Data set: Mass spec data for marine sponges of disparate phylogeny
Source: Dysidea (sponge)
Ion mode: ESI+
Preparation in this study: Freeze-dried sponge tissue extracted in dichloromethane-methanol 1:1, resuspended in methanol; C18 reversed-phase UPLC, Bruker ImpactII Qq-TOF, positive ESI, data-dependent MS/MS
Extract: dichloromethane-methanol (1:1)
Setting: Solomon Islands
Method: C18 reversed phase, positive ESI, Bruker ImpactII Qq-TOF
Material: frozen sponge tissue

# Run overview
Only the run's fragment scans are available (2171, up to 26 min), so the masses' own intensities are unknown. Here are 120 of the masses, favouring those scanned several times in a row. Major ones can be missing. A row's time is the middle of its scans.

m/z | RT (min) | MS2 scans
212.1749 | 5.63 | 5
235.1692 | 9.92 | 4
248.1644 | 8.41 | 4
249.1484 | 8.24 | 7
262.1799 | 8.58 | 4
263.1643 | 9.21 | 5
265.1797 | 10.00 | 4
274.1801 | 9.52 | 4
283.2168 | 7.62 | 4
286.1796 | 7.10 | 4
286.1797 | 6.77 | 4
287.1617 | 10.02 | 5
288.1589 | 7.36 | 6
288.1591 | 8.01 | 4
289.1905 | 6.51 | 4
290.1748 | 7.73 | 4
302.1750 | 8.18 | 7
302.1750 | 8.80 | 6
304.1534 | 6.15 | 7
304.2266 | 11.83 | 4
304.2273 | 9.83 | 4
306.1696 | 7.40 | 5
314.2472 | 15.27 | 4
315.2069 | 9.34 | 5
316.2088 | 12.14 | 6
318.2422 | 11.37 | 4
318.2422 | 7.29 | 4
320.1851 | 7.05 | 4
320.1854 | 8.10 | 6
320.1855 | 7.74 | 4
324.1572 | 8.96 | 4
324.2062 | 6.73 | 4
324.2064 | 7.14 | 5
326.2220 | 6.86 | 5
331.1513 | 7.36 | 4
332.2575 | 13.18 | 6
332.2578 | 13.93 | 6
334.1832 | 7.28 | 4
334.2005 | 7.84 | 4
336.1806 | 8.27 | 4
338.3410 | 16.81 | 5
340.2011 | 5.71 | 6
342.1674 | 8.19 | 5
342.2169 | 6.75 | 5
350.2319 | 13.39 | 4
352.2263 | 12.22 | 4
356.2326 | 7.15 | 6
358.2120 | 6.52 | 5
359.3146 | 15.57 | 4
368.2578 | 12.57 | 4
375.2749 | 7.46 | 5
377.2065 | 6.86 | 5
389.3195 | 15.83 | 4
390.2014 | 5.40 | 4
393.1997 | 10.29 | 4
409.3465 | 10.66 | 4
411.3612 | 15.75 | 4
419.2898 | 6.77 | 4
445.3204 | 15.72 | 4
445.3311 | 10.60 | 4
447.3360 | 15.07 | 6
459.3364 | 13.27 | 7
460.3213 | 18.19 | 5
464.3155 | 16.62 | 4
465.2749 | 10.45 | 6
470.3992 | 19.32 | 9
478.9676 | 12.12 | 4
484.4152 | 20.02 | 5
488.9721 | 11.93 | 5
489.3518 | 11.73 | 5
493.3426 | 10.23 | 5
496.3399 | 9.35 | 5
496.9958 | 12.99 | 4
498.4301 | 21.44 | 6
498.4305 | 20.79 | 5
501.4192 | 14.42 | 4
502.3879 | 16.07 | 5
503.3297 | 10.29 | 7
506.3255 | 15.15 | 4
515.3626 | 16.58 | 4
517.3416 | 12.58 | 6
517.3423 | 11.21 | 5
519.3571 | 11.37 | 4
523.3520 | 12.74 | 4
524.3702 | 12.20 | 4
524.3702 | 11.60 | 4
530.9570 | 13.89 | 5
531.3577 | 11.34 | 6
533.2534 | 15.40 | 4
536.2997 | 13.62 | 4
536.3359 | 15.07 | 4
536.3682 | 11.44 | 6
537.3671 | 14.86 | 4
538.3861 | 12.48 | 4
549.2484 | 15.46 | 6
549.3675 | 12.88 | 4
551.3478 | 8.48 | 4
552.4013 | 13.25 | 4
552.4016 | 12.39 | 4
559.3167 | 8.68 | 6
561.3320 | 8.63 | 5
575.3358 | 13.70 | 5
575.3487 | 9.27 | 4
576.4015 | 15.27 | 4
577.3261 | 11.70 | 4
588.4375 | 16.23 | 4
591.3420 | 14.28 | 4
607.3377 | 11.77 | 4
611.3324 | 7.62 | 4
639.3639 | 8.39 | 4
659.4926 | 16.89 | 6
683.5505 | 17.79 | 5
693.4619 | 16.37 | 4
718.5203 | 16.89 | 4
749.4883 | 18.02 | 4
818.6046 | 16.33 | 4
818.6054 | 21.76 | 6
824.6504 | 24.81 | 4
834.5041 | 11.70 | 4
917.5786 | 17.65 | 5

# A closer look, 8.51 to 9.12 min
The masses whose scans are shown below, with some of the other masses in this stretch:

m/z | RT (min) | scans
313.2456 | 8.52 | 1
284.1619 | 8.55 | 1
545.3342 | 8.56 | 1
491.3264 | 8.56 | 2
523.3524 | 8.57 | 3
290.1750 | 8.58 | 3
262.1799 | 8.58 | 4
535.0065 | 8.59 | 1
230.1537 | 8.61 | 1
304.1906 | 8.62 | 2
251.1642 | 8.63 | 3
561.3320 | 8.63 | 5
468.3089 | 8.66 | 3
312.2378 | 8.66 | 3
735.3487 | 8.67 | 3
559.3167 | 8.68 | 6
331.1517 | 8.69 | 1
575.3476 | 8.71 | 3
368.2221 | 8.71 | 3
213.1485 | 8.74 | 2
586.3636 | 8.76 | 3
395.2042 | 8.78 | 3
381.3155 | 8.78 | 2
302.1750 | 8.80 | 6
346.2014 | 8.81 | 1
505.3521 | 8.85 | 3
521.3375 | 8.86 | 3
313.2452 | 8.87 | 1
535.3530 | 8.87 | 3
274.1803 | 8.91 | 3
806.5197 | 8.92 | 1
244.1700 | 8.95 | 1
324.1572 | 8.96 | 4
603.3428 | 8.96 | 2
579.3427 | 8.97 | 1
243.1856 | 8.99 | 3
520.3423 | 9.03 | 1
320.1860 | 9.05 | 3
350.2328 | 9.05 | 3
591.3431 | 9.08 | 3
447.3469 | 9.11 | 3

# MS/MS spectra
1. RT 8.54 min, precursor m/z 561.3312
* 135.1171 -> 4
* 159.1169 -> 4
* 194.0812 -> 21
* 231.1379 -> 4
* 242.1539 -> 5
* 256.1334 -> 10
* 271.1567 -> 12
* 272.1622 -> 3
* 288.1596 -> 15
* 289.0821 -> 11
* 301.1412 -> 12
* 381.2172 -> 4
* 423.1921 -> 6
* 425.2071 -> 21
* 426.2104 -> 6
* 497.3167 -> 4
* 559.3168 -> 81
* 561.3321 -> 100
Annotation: Best ion formula, uncertain: C34H45N2O5+.

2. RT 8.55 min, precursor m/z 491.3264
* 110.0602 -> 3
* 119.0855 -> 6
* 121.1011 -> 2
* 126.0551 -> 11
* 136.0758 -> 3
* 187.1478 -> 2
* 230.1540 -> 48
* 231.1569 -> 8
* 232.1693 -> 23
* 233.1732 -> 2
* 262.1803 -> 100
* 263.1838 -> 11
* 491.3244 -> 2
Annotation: Best ion formula, uncertain: C31H43N2O3+. Estimated probability 0.58.
Annotated peaks:
119.0855 C9H11+
126.0551 C6H8NO2+
230.1540 C15H20NO+
232.1693 C15H22NO+
262.1803 C16H24NO2+

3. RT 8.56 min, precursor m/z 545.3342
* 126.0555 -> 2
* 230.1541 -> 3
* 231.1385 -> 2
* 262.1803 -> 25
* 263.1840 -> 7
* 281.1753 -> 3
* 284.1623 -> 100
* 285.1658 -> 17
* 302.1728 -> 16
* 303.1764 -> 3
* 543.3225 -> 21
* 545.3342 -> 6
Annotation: Best ion formula, uncertain: C32H46N2NaO4+. Another ion of the same compound would help confirm this. Estimated probability 0.89.
Annotated peaks:
262.1803 C16H24NO2+
284.1623 C16H23NNaO2+
302.1728 C16H25NNaO3+
545.3342 C32H46N2NaO4+ (precursor)

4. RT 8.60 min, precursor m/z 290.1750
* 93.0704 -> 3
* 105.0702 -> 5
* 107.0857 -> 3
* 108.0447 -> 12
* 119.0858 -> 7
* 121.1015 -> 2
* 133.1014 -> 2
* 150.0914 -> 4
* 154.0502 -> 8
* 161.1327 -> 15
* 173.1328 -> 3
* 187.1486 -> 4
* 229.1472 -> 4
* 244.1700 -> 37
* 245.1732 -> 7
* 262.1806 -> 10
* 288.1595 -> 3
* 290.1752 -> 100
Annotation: Ion formula C17H24NO3+; adduct and structure open. Estimated probability 1.00.
Annotated peaks:
93.0704 C7H9+
105.0702 C8H9+
107.0857 C8H11+
108.0447 C6H6NO+
119.0858 C9H11+
133.1014 C10H13+
150.0914 C9H12NO+
154.0502 C7H8NO3+
161.1327 C12H17+
173.1328 C13H17+
187.1486 C14H19+
244.1700 C16H22NO+ (loss of CH2O2)
262.1806 C16H24NO2+ (loss of CO)
290.1752 C17H24NO3+ (precursor)

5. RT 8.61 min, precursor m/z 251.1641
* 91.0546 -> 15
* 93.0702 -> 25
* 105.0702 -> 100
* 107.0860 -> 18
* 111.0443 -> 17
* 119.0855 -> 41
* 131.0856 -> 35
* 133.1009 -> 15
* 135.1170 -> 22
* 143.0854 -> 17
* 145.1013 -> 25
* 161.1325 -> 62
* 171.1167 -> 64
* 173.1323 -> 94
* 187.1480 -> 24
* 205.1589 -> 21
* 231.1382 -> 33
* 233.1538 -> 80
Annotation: Level 3: related to the [M+H-H2O]+ ion of a known compound, CC1CCC2(C)C(CO)=CCCC2C1(C)CCC(=CC(=O)O)CO, with -C5H8 (-68.0626 Da). That gives C15H23O3+. The scaffold is a hypothesis.
Annotated peaks:
91.0546 C7H7+
93.0702 C7H9+
105.0702 C8H9+
107.0860 C8H11+
119.0855 C9H11+
131.0856 C10H11+
133.1009 C10H13+
145.1013 C11H13+
161.1325 C12H17+ (loss of C3H6O3)
171.1167 C13H15+
173.1323 C13H17+ (loss of C2H6O3)
187.1480 C14H19+ (loss of CH2O2 + H2O)
205.1589 C14H21O+ (loss of CH2O2)
233.1538 C15H21O2+ (loss of H2O)

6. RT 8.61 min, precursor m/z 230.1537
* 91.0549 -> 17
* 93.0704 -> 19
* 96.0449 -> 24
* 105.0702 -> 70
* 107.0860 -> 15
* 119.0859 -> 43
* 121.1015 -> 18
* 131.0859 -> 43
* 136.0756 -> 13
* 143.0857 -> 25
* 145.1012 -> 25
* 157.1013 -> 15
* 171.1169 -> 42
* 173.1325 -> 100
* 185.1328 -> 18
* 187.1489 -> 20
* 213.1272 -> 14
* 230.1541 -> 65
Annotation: Ion formula C15H20NO+; adduct and structure open. Estimated probability 0.95.
Annotated peaks:
91.0549 C7H7+
93.0704 C7H9+
96.0449 C5H6NO+
105.0702 C8H9+
107.0860 C8H11+
119.0859 C9H11+
131.0859 C10H11+ (loss of C5H9NO)
136.0756 C8H10NO+ (loss of C7H10)
143.0857 C11H11+ (loss of C4H9NO)
145.1012 C11H13+ (loss of C4H7NO)
157.1013 C12H13+ (loss of C3H7NO)
171.1169 C13H15+ (loss of C2H5NO)
173.1325 C13H17+ (loss of C2H3NO)
185.1328 C14H17+ (loss of CH3NO)
187.1489 C14H19+ (loss of HNCO)
213.1272 C15H17O+ (loss of NH3)
230.1541 C15H20NO+ (precursor)

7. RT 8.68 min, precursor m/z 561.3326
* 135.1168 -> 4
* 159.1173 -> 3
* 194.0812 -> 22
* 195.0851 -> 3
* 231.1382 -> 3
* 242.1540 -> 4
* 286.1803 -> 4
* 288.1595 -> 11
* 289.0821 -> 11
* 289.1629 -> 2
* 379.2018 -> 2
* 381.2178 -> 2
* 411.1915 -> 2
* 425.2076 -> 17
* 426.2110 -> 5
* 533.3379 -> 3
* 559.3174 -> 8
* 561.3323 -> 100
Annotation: Best ion formula, uncertain: C34H45N2O5+. Estimated probability 0.59.
Annotated peaks:
159.1173 C12H15+
194.0812 C10H12NO3+
231.1382 C15H19O2+
242.1540 C16H20NO+
286.1803 C18H24NO2+
288.1595 C17H22NO3+
289.0821 C14H13N2O5+
379.2018 C23H27N2O3+
381.2178 C23H29N2O3+
411.1915 C23H27N2O5+
425.2076 C24H29N2O5+
533.3379 C33H45N2O4+ (loss of CO)
561.3323 C34H45N2O5+ (precursor)

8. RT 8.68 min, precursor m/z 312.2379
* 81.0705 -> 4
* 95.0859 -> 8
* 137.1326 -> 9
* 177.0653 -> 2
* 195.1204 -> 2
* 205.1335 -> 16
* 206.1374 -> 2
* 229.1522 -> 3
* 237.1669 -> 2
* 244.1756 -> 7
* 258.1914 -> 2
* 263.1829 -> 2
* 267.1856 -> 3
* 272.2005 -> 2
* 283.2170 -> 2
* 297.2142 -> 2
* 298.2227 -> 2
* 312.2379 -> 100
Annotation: Mass differences fit C5H8 to 244.1756. By mass alone: 95.0859 C7H11+, 81.0705 C6H9+. Formula: undetermined. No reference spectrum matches.

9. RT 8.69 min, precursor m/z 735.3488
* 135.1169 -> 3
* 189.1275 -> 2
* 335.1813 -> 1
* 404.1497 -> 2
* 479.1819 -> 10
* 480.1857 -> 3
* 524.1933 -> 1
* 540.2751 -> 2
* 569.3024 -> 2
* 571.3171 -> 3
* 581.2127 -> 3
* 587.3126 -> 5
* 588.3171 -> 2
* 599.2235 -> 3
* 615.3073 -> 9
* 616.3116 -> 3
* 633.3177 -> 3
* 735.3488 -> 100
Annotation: Candidate ion formulas, none certain: C40H51N2O11+ 0.24. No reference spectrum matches.

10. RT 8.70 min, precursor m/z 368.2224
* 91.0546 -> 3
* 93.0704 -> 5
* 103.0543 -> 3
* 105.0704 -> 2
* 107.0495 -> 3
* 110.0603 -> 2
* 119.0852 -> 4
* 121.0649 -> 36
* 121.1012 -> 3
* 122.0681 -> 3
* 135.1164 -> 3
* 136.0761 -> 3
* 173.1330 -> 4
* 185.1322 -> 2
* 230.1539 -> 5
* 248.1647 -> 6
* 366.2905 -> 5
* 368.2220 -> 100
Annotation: Best ion formula, uncertain: C23H30NO3+. Estimated probability 0.84.
Annotated peaks:
91.0546 C7H7+
93.0704 C7H9+
103.0543 C8H7+
105.0704 C8H9+
107.0495 C7H7O+
110.0603 C6H8NO+
119.0852 C9H11+
121.0649 C8H9O+
136.0761 C8H10NO+
173.1330 C13H17+
185.1322 C14H17+
230.1539 C15H20NO+
248.1647 C15H22NO2+
368.2220 C23H30NO3+ (precursor)

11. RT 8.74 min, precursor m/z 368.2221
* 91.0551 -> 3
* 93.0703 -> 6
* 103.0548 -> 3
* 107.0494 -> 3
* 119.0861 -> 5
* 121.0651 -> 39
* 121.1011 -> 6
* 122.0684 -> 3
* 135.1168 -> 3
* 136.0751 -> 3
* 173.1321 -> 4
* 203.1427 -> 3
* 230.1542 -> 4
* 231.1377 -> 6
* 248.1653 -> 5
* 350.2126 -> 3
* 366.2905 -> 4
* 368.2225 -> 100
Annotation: Best ion formula, uncertain: C23H30NO3+. Estimated probability 0.84.
Annotated peaks:
91.0551 C7H7+
93.0703 C7H9+
103.0548 C8H7+
107.0494 C7H7O+
119.0861 C9H11+
121.0651 C8H9O+
136.0751 C8H10NO+
173.1321 C13H17+
203.1427 C14H19O+
230.1542 C15H20NO+
231.1377 C15H19O2+
248.1653 C15H22NO2+
350.2126 C23H28NO2+ (loss of H2O)
368.2225 C23H30NO3+ (precursor)

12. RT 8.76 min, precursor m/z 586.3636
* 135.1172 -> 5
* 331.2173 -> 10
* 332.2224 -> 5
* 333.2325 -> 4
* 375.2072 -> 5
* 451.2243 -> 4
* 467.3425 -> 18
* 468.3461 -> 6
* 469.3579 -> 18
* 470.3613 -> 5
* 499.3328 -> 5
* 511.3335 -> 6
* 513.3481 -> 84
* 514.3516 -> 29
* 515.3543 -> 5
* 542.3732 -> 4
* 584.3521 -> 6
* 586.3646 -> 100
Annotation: Candidate ion formulas, none certain: C34H53NO5P+ 0.12. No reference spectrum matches.

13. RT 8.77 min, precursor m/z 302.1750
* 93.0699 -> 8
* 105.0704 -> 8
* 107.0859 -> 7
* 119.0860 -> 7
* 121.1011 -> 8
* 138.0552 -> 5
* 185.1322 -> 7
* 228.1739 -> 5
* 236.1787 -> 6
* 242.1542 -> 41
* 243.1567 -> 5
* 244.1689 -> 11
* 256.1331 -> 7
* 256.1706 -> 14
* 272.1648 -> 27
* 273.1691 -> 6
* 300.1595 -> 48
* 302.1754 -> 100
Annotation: C18H24NO3+; most likely C18H23NO3 as [M+H]+. No structure assigned. Estimated probability 0.92.
Annotated peaks:
93.0699 C7H9+
105.0704 C8H9+
107.0859 C8H11+
119.0860 C9H11+
138.0552 C7H8NO2+
185.1322 C14H17+
228.1739 C16H22N+ (loss of C2H2O3)
242.1542 C16H20NO+ (loss of C2H4O2)
244.1689 C16H22NO+ (loss of C2H2O2)
256.1331 C16H18NO2+ (loss of C2H6O)
256.1706 C17H22NO+ (loss of CH2O2)
272.1648 C17H22NO2+ (loss of CH2O)
302.1754 C18H24NO3+ (precursor)

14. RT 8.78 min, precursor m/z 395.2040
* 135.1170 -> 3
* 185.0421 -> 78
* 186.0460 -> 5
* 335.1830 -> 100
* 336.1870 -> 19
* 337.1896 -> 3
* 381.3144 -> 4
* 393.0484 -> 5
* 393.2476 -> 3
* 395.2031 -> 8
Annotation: Mass differences fit C2H4O2 to 335.1830. Candidate ion formulas, none certain: C19H32NaO7+ 0.08. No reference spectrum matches.

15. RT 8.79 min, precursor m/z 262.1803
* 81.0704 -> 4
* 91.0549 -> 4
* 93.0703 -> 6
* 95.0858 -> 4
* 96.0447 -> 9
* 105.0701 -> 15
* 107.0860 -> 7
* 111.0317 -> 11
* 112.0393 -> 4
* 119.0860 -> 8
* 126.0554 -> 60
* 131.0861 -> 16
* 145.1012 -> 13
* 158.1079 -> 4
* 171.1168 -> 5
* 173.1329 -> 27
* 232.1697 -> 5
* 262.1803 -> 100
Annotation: C16H24NO2+; most likely C16H23NO2 as [M+H]+. No structure assigned. Estimated probability 0.82.
Annotated peaks:
81.0704 C6H9+
91.0549 C7H7+
93.0703 C7H9+
95.0858 C7H11+
96.0447 C5H6NO+
105.0701 C8H9+
107.0860 C8H11+
111.0317 C5H5NO2+•
112.0393 C5H6NO2+
119.0860 C9H11+
126.0554 C6H8NO2+
131.0861 C10H11+
145.1012 C11H13+
171.1168 C13H15+ (loss of C3H9NO2)
173.1329 C13H17+ (loss of C3H7NO2)
232.1697 C15H22NO+ (loss of CH2O)
262.1803 C16H24NO2+ (precursor)

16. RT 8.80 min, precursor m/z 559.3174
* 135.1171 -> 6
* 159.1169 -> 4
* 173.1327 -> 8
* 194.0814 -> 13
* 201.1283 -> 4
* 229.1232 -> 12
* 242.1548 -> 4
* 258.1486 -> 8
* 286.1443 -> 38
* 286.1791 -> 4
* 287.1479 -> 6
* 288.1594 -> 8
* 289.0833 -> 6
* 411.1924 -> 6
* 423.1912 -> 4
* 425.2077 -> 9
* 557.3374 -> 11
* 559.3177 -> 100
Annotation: By mass alone: 173.1327 C13H17+, 159.1169 C12H15+. Formula: undetermined. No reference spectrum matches.

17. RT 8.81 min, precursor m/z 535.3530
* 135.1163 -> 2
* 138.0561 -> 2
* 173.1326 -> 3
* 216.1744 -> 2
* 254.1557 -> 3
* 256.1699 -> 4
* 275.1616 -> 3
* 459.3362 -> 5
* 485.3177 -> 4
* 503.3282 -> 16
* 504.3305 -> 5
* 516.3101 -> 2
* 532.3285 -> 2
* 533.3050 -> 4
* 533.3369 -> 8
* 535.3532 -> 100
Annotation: C33H47N2O4+; most likely C33H46N2O4 as [M+H]+. No structure assigned. Estimated probability 0.83.
Annotated peaks:
173.1326 C13H17+
216.1744 C15H22N+
256.1699 C17H22NO+
459.3362 C31H43N2O+ (loss of C2H4O3)
485.3177 C32H41N2O2+
503.3282 C32H43N2O3+ (loss of CH4O)
535.3532 C33H47N2O4+ (precursor)

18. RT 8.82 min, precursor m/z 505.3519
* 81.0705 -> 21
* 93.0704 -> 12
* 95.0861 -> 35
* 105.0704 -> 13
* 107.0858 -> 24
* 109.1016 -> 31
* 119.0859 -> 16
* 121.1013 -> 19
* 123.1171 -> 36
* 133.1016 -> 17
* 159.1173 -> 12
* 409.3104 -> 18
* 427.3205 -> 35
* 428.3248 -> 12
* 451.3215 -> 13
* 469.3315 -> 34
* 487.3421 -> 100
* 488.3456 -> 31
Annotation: Ion formula C30H49O6+; adduct and structure open. Estimated probability 1.00.
Annotated peaks:
81.0705 C6H9+
93.0704 C7H9+
95.0861 C7H11+
105.0704 C8H9+
107.0858 C8H11+
109.1016 C8H13+
119.0859 C9H11+
123.1171 C9H15+
133.1016 C10H13+
159.1173 C12H15+
409.3104 C28H41O2+
427.3205 C28H43O3+ (loss of C2H6O3)
451.3215 C30H43O3+ (loss of 3 H2O)
469.3315 C30H45O4+ (loss of 2 H2O)
487.3421 C30H47O5+ (loss of H2O)

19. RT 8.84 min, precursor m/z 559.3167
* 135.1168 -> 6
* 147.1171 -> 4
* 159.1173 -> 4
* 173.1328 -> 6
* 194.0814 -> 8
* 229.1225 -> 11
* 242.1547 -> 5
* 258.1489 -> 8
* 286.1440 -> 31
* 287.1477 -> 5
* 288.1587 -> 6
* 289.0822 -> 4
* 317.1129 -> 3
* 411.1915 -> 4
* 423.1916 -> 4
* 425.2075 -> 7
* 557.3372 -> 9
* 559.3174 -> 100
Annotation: By mass alone: 173.1328 C13H17+, 159.1173 C12H15+, 147.1171 C11H15+. Formula: undetermined. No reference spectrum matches.

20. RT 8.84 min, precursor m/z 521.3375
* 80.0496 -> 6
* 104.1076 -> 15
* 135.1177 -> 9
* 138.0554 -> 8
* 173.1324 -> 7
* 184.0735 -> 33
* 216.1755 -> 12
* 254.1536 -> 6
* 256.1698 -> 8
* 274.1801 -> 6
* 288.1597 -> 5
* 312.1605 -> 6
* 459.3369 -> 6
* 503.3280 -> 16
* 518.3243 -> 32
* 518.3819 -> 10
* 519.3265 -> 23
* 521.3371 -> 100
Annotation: Mass differences fit H2O to 503.3280. By mass alone: 173.1324 C13H17+, 138.0554 C7H8NO2+, 104.1076 C5H14NO+, 80.0496 C5H6N+. Formula: undetermined. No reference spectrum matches.

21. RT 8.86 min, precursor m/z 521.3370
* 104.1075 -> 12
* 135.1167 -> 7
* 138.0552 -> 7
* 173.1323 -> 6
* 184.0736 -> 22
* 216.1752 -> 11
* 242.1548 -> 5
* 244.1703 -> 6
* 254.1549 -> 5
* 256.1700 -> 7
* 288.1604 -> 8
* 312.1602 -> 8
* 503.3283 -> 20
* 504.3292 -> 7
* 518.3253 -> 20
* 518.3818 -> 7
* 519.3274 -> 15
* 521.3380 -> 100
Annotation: Mass differences fit H2O to 503.3283. By mass alone: 173.1323 C13H17+, 138.0552 C7H8NO2+, 104.1075 C5H14NO+. Formula: undetermined. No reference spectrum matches.

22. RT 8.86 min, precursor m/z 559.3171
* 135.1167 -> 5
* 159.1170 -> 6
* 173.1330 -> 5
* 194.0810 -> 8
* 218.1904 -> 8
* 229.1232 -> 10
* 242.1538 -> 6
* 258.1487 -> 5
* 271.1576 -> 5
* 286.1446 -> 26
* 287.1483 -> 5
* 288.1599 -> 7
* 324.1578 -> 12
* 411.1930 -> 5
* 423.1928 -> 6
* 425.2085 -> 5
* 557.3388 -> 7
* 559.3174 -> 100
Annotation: By mass alone: 173.1330 C13H17+, 159.1170 C12H15+. Formula: undetermined. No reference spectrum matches.

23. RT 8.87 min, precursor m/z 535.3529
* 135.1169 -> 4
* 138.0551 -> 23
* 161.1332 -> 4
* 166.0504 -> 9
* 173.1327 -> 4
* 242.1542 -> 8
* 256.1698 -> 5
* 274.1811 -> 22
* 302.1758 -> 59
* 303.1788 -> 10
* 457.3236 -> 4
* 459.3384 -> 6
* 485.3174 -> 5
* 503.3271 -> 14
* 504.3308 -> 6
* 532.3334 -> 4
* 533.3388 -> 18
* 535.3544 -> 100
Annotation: C33H47N2O4+; most likely C33H46N2O4 as [M+H]+. No structure assigned. Estimated probability 0.83.
Annotated peaks:
138.0551 C7H8NO2+
161.1332 C12H17+
166.0504 C8H8NO3+
173.1327 C13H17+
242.1542 C16H20NO+
256.1698 C17H22NO+
274.1811 C17H24NO2+
302.1758 C18H24NO3+
459.3384 C31H43N2O+ (loss of C2H4O3)
485.3174 C32H41N2O2+
503.3271 C32H43N2O3+ (loss of CH4O)
535.3544 C33H47N2O4+ (precursor)

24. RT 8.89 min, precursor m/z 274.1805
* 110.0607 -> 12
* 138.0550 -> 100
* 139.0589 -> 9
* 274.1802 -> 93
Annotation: Best ion formula, uncertain: C17H24NO2+. Estimated probability 0.61.
Annotated peaks:
110.0607 C6H8NO+
138.0550 C7H8NO2+
274.1802 C17H24NO2+ (precursor)

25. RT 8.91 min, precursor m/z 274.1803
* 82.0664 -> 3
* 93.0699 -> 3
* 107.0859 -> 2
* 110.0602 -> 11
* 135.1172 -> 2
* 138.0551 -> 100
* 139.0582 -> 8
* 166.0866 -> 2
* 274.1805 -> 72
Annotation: Best ion formula, uncertain: C17H24NO2+. Estimated probability 0.61.
Annotated peaks:
110.0602 C6H8NO+
138.0551 C7H8NO2+
274.1805 C17H24NO2+ (precursor)

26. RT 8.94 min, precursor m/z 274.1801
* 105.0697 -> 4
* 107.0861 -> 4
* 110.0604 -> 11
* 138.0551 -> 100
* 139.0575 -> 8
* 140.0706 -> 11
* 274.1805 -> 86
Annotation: Best ion formula, uncertain: C17H24NO2+. Estimated probability 0.61.
Annotated peaks:
110.0604 C6H8NO+
138.0551 C7H8NO2+
140.0706 C7H10NO2+
274.1805 C17H24NO2+ (precursor)

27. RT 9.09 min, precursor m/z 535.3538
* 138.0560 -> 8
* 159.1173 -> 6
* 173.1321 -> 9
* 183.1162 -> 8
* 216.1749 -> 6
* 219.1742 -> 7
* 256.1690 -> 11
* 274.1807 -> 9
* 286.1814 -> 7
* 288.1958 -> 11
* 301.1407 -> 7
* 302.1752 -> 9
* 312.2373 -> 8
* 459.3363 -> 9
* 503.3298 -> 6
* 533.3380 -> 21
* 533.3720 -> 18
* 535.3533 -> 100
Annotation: Mass differences fit CH4O to 503.3298. By mass alone: 173.1321 C13H17+, 159.1173 C12H15+. Formula: undetermined. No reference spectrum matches.

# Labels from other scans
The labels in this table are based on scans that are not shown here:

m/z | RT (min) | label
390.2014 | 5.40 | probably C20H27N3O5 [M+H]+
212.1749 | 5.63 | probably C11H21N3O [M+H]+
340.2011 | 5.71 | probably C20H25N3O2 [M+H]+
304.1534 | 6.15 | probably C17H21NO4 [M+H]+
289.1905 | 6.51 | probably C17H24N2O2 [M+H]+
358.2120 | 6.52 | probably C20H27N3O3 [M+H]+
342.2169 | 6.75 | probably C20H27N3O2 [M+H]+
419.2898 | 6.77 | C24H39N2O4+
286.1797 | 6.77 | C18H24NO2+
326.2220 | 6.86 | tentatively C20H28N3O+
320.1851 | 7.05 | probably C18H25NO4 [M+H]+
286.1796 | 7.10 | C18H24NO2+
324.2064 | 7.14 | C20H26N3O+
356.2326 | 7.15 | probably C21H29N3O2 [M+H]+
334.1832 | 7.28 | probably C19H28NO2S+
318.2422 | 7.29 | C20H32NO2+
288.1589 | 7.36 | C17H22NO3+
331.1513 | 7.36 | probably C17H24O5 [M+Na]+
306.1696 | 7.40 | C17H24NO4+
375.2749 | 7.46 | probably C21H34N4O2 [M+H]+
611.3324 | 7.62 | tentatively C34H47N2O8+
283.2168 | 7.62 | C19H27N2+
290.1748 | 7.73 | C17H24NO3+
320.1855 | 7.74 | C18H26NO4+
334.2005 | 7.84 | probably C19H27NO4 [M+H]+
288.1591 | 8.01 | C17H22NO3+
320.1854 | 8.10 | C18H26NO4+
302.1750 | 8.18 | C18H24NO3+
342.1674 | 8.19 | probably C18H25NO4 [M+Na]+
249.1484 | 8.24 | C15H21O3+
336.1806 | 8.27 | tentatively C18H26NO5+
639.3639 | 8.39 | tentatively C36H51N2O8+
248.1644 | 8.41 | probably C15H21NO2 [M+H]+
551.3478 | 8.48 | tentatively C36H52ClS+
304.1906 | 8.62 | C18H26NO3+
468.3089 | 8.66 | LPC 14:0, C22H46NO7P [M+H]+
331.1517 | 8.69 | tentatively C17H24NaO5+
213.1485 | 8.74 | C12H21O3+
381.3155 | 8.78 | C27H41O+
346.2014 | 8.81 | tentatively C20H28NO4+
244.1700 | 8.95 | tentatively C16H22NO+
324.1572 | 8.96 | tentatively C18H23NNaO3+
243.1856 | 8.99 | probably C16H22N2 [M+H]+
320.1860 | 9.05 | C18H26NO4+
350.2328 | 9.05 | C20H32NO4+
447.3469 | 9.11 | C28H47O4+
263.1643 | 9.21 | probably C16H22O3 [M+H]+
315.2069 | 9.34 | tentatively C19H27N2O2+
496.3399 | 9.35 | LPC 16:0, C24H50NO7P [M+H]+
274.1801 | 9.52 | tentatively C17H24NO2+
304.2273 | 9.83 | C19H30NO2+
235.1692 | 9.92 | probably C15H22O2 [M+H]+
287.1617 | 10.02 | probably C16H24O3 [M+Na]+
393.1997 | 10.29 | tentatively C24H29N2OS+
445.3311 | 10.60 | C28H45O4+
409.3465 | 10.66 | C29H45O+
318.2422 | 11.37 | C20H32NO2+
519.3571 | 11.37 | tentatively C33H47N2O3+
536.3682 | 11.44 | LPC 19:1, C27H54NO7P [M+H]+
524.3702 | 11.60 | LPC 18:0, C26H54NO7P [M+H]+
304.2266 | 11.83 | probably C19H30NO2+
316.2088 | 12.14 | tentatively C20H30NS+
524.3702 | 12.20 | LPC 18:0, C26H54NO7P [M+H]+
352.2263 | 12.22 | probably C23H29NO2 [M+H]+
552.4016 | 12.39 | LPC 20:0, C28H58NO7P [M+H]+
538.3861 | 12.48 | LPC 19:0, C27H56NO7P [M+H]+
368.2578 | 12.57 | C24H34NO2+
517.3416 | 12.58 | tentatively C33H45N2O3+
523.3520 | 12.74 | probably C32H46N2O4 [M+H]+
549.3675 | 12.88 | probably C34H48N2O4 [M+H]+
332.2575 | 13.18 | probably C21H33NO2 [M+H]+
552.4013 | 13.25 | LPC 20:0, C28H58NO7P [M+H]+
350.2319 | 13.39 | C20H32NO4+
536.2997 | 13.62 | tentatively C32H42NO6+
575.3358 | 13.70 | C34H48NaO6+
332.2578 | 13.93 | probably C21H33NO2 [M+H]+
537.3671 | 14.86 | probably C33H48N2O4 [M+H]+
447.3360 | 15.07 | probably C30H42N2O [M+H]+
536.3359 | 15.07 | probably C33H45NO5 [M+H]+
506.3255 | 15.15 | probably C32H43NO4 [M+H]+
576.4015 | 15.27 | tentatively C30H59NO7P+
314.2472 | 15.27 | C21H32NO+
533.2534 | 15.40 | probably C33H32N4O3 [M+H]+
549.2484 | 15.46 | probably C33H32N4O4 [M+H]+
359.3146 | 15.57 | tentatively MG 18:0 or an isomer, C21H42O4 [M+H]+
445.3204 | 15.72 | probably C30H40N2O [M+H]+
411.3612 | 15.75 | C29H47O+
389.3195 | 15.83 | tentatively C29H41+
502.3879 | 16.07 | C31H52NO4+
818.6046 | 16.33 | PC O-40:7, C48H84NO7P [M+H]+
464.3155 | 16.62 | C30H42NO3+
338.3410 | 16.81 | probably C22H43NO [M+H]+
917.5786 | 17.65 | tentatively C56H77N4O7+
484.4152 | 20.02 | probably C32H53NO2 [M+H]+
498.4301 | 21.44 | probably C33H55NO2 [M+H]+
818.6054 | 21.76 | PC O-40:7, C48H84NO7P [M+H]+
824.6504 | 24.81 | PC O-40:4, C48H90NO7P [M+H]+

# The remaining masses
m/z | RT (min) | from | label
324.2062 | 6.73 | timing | probably [M+H-H2O]+ of the molecule that gives 342.2169 (C20H27N3O2)
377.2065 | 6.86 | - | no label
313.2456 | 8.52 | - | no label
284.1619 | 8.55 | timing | probably [M+Na]+ of the molecule that gives 262.1799 (C16H23NO2)
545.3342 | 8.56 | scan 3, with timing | probably [2M+Na]+ of the molecule that gives 262.1799 (C16H23NO2)
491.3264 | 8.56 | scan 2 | tentatively C31H43N2O3+
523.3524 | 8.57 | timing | probably [2M+H]+ of the molecule that gives 262.1799 (C16H23NO2)
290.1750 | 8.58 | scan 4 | C17H24NO3+
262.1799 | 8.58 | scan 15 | probably C16H23NO2 [M+H]+
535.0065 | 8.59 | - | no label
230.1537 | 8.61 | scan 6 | C15H20NO+
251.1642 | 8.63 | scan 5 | C15H23O3+
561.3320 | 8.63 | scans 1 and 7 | tentatively C34H45N2O5+
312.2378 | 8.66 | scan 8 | no label
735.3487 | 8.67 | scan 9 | no label
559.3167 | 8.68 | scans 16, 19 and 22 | no label
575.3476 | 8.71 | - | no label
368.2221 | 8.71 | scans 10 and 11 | tentatively C23H30NO3+
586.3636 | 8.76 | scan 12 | no label
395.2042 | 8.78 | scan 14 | no label
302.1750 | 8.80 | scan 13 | probably C18H23NO3 [M+H]+
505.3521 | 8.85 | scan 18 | C30H49O6+
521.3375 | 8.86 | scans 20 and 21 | no label
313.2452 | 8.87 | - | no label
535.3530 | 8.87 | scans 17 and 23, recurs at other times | probably C33H46N2O4 [M+H]+ (perhaps background, or a peak's tail)
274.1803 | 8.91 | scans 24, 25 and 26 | tentatively C17H24NO2+
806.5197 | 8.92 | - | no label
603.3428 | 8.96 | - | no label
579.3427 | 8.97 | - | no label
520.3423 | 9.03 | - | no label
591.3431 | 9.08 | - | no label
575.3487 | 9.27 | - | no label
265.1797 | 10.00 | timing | probably [M+H]+ of the molecule that gives 287.1617 (C16H24O3)
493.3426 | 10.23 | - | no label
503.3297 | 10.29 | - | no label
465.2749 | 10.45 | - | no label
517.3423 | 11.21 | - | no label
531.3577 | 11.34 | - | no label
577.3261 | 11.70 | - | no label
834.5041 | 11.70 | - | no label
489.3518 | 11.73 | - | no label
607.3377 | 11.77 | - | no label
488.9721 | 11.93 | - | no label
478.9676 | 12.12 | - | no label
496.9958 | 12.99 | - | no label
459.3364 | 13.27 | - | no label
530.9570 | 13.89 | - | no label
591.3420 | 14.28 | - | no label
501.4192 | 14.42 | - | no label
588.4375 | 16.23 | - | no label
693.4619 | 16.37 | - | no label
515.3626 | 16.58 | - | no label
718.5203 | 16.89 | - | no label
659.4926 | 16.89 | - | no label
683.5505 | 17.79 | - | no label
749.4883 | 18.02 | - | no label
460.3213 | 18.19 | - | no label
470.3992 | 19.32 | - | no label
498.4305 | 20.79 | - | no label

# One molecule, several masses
- At 6.75 min, 2 masses probably come from one molecule, C20H27N3O2: 342.2169 [M+H]+ and 324.2062 [M+H-H2O]+.
- At 8.58 min, 4 masses probably come from one molecule, C16H23NO2: 262.1799 [M+H]+, 284.1619 [M+Na]+, 523.3524 [2M+H]+ and 545.3342 [2M+Na]+.
- At 10.02 min, 2 masses probably come from one molecule, C16H24O3: 287.1617 [M+Na]+ and 265.1797 [M+H]+.